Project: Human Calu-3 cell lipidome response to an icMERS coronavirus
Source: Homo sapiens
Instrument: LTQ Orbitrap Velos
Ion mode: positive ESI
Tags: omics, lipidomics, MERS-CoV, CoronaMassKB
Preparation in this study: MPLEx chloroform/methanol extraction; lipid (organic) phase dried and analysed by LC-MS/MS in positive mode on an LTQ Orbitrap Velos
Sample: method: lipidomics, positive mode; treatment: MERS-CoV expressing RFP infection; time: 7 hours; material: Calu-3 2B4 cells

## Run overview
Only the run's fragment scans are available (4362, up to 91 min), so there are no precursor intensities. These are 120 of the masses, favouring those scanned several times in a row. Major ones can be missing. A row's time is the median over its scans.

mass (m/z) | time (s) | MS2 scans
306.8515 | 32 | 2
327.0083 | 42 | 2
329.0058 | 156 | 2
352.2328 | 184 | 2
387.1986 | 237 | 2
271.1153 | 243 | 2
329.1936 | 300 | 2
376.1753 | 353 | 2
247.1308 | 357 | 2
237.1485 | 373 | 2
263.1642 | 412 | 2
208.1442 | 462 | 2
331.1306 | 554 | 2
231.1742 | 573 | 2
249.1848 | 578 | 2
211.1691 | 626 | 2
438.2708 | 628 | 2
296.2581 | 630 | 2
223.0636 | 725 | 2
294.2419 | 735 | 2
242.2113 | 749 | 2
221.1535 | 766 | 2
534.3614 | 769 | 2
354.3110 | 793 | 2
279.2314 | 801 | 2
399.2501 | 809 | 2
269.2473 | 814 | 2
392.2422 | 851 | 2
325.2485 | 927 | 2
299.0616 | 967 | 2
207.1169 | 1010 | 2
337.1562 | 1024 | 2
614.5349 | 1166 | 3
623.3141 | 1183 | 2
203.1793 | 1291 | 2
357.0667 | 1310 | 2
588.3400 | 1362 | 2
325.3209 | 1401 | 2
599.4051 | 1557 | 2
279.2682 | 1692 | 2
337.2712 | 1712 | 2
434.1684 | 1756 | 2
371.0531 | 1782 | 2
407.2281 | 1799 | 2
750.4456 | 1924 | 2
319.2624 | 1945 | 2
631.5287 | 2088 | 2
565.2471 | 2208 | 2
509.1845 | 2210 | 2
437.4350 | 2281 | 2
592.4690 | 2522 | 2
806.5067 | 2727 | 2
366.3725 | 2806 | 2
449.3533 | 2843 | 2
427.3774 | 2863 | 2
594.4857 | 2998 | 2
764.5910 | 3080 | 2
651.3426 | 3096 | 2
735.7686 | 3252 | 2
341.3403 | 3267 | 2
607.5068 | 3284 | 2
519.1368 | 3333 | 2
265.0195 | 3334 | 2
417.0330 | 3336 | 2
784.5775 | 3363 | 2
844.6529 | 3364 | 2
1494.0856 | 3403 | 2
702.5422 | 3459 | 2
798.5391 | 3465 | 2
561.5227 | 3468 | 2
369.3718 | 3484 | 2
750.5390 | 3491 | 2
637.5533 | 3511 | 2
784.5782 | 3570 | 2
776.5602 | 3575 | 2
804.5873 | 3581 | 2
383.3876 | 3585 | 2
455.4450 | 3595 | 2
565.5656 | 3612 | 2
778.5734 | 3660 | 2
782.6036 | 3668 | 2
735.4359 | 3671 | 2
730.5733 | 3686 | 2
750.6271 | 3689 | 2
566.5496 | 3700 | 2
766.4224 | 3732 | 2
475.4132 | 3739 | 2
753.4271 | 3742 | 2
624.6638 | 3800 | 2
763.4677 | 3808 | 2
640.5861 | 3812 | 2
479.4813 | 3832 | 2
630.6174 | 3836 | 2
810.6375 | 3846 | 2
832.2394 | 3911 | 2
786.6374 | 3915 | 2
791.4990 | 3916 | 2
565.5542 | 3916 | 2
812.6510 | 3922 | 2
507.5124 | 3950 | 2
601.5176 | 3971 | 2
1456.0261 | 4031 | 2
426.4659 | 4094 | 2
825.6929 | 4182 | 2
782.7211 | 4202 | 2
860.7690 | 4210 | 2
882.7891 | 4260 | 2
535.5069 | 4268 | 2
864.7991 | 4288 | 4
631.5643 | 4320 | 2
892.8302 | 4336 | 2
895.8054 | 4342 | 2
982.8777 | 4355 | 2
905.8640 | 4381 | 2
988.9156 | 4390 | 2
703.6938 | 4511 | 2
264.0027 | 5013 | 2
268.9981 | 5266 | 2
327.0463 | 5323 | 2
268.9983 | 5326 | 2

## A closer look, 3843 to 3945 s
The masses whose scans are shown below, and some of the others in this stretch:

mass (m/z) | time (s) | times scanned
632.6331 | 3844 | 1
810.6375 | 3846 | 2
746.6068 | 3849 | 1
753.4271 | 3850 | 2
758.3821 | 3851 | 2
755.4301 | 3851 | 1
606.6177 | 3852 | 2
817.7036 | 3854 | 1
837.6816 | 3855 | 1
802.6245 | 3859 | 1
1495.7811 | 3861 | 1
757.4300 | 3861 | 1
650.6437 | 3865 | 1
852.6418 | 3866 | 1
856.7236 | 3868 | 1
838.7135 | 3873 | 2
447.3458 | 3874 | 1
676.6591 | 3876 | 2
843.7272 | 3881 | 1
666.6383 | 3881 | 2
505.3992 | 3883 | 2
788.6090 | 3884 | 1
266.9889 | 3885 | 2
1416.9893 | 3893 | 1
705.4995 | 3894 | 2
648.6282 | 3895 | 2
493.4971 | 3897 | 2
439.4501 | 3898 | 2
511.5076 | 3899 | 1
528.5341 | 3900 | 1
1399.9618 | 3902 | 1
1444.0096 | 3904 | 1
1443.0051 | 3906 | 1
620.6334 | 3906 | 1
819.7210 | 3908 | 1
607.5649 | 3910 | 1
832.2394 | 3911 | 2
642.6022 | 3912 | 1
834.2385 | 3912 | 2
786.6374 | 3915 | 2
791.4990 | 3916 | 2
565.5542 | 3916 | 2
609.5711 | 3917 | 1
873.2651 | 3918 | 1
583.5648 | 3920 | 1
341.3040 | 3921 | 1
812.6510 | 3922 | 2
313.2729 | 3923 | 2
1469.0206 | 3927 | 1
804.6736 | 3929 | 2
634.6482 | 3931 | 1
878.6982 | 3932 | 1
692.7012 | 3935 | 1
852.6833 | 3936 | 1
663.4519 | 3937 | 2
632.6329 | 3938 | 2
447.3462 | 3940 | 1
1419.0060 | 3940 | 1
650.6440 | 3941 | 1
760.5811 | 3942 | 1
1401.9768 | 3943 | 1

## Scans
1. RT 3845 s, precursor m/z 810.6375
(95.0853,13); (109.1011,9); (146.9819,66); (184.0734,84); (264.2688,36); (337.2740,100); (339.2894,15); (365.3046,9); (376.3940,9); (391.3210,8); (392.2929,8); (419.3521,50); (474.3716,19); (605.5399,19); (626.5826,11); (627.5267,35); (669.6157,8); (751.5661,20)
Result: Tentative composition C47H89NO7P+.
Peak assignments: 95.0853 = C7H11+ | 109.1011 = C8H13+ | 184.0734 = C5H15NO4P+ | 264.2688 = C18H34N+ | 337.2740 = C21H37O3+ | 339.2894 = C21H39O3+ | 365.3046 = C23H41O3+ | 376.3940 = C26H50N+ | 391.3210 = C25H43O3+ | 392.2929 = C20H43NO4P+ | 419.3521 = C27H47O3+ | 474.3716 = C26H53NO4P+ | 669.6157 = C45H81O3+ | 751.5661 = C44H80O7P+

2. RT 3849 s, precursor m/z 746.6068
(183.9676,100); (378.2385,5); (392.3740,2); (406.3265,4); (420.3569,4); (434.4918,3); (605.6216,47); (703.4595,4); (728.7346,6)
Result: Tentative composition C42H85NO7P+. A better scan would help confirm this. Much of the strong signal is not assigned to this ion.

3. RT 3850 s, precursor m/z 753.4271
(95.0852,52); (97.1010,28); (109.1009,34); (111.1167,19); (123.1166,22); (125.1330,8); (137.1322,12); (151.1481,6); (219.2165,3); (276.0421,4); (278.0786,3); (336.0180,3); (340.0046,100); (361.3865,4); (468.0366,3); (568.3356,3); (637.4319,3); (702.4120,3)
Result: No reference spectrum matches. No formula scored well. Low-mass fragments fit 151.1481 C11H19+, 137.1322 C10H17+, 125.1330 C9H17+, 123.1166 C9H15+, 111.1167 C8H15+, 109.1009 C8H13+, 97.1010 C7H13+, 95.0852 C7H11+.

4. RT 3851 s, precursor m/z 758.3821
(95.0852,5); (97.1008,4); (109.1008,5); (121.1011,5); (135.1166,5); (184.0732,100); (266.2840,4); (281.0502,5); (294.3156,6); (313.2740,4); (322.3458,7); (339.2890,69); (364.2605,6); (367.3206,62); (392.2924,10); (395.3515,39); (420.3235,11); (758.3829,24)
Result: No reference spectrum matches. No formula scored well. Low-mass fragments fit 121.1011 C9H13+, 95.0852 C7H11+.

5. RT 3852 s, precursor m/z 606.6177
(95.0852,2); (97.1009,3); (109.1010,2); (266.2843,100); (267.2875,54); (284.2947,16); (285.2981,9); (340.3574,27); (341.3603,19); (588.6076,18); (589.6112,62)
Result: C40H80NO2+; most likely C40H79NO2 as [M+H]+. No structure assigned.
Peak assignments: 266.2843 = C18H36N+ | 284.2947 = C18H38NO+ | 340.3574 = C22H46NO+ | 588.6076 = C40H78NO+

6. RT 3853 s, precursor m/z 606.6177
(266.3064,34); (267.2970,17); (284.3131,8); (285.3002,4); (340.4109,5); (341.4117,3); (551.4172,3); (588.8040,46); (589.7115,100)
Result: Composition C40H80NO2+; not identified further. A better scan would help confirm this. Much of the strong signal is not assigned to this ion.

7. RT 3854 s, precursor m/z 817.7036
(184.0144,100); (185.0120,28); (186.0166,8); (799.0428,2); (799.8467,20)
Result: Tentative composition C47H96N2O6P+. The selected precursor is its M+2 isotope peak.

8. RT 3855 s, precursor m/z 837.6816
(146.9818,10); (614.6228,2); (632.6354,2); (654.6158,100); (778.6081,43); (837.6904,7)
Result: Likely the lipid SM 42:1;O2 (C47H95N2O6P, [M+Na]+).
Peak assignments: 146.9818 = C2H5NaO4P+ | 778.6081 = C44H86NNaO6P+ | 837.6904 = precursor

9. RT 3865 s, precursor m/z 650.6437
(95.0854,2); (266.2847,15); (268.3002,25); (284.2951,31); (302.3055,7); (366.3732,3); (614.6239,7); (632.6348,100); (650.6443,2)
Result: Tentatively the lipid Cer 42:1;O2 (C42H83NO3, [M+H]+).
Peak assignments: 266.2847 = C18H36N+ | 268.3002 = C18H38N+ | 284.2951 = C18H38NO+ | 302.3055 = C18H40NO2+ | 614.6239 = C42H80NO+ | 632.6348 = C42H82NO2+ | 650.6443 = precursor

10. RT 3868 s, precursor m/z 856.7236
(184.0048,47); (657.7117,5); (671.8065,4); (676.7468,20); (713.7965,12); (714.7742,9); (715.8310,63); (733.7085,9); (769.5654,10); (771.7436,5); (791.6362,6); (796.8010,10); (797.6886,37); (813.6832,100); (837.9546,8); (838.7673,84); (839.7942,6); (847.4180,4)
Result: Tentative composition C50H98NO9+. A better scan would help confirm this.

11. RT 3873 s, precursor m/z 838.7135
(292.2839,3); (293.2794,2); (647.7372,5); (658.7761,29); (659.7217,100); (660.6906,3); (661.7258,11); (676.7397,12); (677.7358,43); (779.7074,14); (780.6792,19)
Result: Composition C50H96NO8+; not identified further. A better scan would help confirm this. Much of the strong signal is not assigned to this ion.

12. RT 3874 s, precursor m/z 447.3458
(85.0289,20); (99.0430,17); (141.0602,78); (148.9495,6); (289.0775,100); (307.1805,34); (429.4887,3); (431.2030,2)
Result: Tentative composition C28H47O4+. A better scan would help confirm this. Much of the strong signal is not assigned to this ion.

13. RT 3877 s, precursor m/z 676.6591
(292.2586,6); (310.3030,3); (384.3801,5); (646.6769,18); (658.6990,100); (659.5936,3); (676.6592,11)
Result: Likely inorganic or metal-containing ion.

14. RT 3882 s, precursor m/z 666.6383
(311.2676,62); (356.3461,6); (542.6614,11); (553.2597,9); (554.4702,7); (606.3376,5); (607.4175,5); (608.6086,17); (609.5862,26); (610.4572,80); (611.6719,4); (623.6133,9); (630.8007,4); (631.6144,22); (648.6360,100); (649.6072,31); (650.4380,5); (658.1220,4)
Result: Tentative composition C42H84NO4+.

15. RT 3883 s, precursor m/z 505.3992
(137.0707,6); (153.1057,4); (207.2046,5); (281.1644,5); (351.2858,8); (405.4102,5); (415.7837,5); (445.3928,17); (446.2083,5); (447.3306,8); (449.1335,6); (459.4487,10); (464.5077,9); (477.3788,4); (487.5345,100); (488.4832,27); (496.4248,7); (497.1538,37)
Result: Tentative composition C30H53N2O4+. A better scan would help confirm this.

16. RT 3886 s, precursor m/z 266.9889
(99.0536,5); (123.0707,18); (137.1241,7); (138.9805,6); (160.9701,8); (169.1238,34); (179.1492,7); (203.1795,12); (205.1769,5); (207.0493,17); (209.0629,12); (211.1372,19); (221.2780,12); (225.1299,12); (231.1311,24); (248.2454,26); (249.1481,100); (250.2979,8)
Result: Likely inorganic or metal-containing ion. A better scan would help confirm this.

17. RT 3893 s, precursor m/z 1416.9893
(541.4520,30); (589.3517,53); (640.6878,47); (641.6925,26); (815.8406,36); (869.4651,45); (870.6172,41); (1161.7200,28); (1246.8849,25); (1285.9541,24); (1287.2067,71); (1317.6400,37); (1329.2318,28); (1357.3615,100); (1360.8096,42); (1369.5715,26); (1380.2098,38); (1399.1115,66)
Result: Tentative composition C77H144NO17P2+. Much of the strong signal is not assigned to this ion.

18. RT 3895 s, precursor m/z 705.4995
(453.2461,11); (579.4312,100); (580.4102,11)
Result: Tentative composition C45H70O4P+. A better scan would help confirm this.
Chance of each structure for C45H69O4P [M+H]+: tris(4-nonylphenyl) phosphate, CCCCCCCCCc1ccc(OP(=O)(Oc2ccc(CCCCCCCCC)cc2)Oc2ccc(CCCCCCCCC)cc2)cc1 5% | tris(2-nonylphenyl) phosphate, CCCCCCCCCc1ccccc1OP(=O)(Oc1ccccc1CCCCCCCCC)Oc1ccccc1CCCCCCCCC 5% | other 90%

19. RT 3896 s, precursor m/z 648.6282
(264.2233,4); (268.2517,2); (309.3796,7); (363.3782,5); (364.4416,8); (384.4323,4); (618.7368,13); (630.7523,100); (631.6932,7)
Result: Composition C42H82NO3+; not identified further. A better scan would help confirm this. Much of the strong signal is not assigned to this ion.

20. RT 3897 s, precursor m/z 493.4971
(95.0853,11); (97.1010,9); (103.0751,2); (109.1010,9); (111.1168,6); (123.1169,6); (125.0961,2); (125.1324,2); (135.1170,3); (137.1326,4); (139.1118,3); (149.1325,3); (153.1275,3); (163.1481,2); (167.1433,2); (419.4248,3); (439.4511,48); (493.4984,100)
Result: Tentative composition C33H65O2+. A better scan would help confirm this.
Peak assignments: 95.0853 = C7H11+ | 97.1010 = C7H13+ | 103.0751 = C5H11O2+ | 109.1010 = C8H13+ | 111.1168 = C8H15+ | 123.1169 = C9H15+ | 125.0961 = C8H13O+ | 125.1324 = C9H17+ | 135.1170 = C10H15+ | 137.1326 = C10H17+ | 139.1118 = C9H15O+ | 149.1325 = C11H17+ | 153.1275 = C10H17O+ | 163.1481 = C12H19+ | 167.1433 = C11H19O+ | 419.4248 = C29H55O+ | 439.4511 = C29H59O2+ | 493.4984 = precursor

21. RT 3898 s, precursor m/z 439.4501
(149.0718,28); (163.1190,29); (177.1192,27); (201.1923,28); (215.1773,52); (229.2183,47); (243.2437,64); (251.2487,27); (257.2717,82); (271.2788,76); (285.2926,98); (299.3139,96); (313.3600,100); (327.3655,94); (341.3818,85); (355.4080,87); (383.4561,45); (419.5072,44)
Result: Composition C29H59O2+; not identified further. A better scan would help confirm this. Much of the strong signal is not assigned to this ion.

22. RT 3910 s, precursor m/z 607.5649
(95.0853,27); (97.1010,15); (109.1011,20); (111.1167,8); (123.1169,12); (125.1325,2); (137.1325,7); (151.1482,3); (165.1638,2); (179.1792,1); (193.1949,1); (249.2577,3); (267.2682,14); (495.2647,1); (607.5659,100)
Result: Composition C39H75O4+; not identified further. Likely class: Glycerolipids.
Peak assignments: 95.0853 = C7H11+ | 97.1010 = C7H13+ | 109.1011 = C8H13+ | 111.1167 = C8H15+ | 123.1169 = C9H15+ | 125.1325 = C9H17+ | 137.1325 = C10H17+ | 151.1482 = C11H19+ | 165.1638 = C12H21+ | 249.2577 = C18H33+ | 267.2682 = C18H35O+ | 607.5659 = precursor

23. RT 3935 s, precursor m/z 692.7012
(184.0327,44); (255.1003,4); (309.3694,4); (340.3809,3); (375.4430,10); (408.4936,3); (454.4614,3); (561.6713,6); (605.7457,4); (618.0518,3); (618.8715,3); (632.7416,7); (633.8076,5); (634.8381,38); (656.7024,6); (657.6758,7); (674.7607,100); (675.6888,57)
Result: Likely inorganic or metal-containing ion.

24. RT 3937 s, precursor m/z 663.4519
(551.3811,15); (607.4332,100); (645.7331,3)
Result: Composition C42H64O4P+; not identified further. A better scan would help confirm this.

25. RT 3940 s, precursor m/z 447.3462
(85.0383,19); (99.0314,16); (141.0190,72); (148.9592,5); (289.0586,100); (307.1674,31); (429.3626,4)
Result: Tentative composition C28H47O4+. A better scan would help confirm this. Much of the strong signal is not assigned to this ion.

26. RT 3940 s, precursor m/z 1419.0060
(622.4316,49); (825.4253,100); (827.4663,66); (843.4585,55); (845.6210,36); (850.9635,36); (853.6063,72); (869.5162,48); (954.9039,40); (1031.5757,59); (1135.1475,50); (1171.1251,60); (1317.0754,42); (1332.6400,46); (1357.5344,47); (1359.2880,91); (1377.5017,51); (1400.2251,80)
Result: Tentative composition C77H146NO17P2+. A better scan would help confirm this. Much of the strong signal is not assigned to this ion.

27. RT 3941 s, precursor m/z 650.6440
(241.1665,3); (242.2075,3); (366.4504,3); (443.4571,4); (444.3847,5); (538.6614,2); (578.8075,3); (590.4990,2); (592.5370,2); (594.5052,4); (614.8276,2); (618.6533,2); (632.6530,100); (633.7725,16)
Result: Likely inorganic or metal-containing ion.

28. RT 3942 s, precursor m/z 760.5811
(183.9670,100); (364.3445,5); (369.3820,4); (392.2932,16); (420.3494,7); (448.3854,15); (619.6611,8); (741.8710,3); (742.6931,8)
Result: Tentative composition C42H83NO8P+. A better scan would help confirm this. Much of the strong signal is not assigned to this ion.

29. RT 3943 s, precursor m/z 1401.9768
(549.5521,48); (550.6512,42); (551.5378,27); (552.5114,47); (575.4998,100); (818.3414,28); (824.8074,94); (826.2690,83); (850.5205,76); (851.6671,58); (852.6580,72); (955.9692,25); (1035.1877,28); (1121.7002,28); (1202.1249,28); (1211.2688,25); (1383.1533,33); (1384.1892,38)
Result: Tentative composition C77H143O17P2+. Another ion of the same compound would help confirm this. Much of the strong signal is not assigned to this ion.

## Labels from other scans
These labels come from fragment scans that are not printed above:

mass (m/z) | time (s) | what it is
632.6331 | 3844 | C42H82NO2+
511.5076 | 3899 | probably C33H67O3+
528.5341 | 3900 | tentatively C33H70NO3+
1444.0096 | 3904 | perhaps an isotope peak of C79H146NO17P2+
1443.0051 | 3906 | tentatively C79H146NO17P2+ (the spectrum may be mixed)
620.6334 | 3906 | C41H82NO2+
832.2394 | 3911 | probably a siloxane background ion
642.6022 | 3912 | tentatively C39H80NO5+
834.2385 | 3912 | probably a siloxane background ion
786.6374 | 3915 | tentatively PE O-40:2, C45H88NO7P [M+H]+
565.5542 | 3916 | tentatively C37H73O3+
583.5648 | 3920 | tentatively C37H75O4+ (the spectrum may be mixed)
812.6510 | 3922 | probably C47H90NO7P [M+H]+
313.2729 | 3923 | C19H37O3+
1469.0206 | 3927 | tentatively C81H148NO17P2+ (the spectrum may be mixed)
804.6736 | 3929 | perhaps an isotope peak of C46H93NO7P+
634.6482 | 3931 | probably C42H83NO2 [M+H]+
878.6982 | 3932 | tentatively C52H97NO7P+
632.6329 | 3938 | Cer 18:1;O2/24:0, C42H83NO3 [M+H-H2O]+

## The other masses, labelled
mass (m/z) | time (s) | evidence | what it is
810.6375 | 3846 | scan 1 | tentatively C47H89NO7P+
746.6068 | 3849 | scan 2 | tentatively C42H85NO7P+ (the spectrum may be mixed)
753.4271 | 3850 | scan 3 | unknown
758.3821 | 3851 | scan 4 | unknown
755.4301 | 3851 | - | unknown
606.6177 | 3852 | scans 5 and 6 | probably C40H79NO2 [M+H]+
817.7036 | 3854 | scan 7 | perhaps an isotope peak of C47H96N2O6P+
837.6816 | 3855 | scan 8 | likely SM 42:1;O2, C47H95N2O6P [M+Na]+
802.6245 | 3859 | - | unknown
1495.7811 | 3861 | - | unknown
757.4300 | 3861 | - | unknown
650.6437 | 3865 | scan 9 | tentatively Cer 42:1;O2, C42H83NO3 [M+H]+
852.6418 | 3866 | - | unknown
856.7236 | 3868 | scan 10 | tentatively C50H98NO9+
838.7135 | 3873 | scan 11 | probably C50H96NO8+ (the spectrum may be mixed)
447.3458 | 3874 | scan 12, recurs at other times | tentatively C28H47O4+ (the spectrum may be mixed) (perhaps background, or a peak's tail)
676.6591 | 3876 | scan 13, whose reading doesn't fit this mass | unknown
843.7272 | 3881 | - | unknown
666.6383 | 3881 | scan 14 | tentatively C42H84NO4+
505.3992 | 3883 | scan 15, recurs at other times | tentatively C30H53N2O4+ (perhaps background, or a peak's tail)
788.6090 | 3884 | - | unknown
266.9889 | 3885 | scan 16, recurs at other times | probably an inorganic or metal-containing ion (perhaps background, or a peak's tail)
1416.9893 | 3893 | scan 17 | tentatively C77H144NO17P2+ (the spectrum may be mixed)
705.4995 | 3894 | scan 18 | tentatively C45H70O4P+
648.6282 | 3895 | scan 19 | probably C42H82NO3+ (the spectrum may be mixed)
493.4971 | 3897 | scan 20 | tentatively C33H65O2+
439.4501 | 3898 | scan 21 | probably C29H59O2+ (the spectrum may be mixed)
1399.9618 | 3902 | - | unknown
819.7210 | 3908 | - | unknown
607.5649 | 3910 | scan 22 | C39H75O4+
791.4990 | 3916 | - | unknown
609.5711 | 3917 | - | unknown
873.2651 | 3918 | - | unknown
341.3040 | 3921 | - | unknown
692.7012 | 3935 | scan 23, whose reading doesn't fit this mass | unknown
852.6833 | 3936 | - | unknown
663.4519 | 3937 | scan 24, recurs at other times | probably C42H64O4P+ (perhaps background, or a peak's tail)
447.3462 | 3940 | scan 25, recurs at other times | tentatively C28H47O4+ (the spectrum may be mixed) (perhaps background, or a peak's tail)
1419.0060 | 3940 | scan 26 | tentatively C77H146NO17P2+ (the spectrum may be mixed)
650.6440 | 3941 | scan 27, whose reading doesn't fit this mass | unknown
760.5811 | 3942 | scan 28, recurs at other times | tentatively C42H83NO8P+ (the spectrum may be mixed) (perhaps background, or a peak's tail)
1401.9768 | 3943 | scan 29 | tentatively C77H143O17P2+ (the spectrum may be mixed)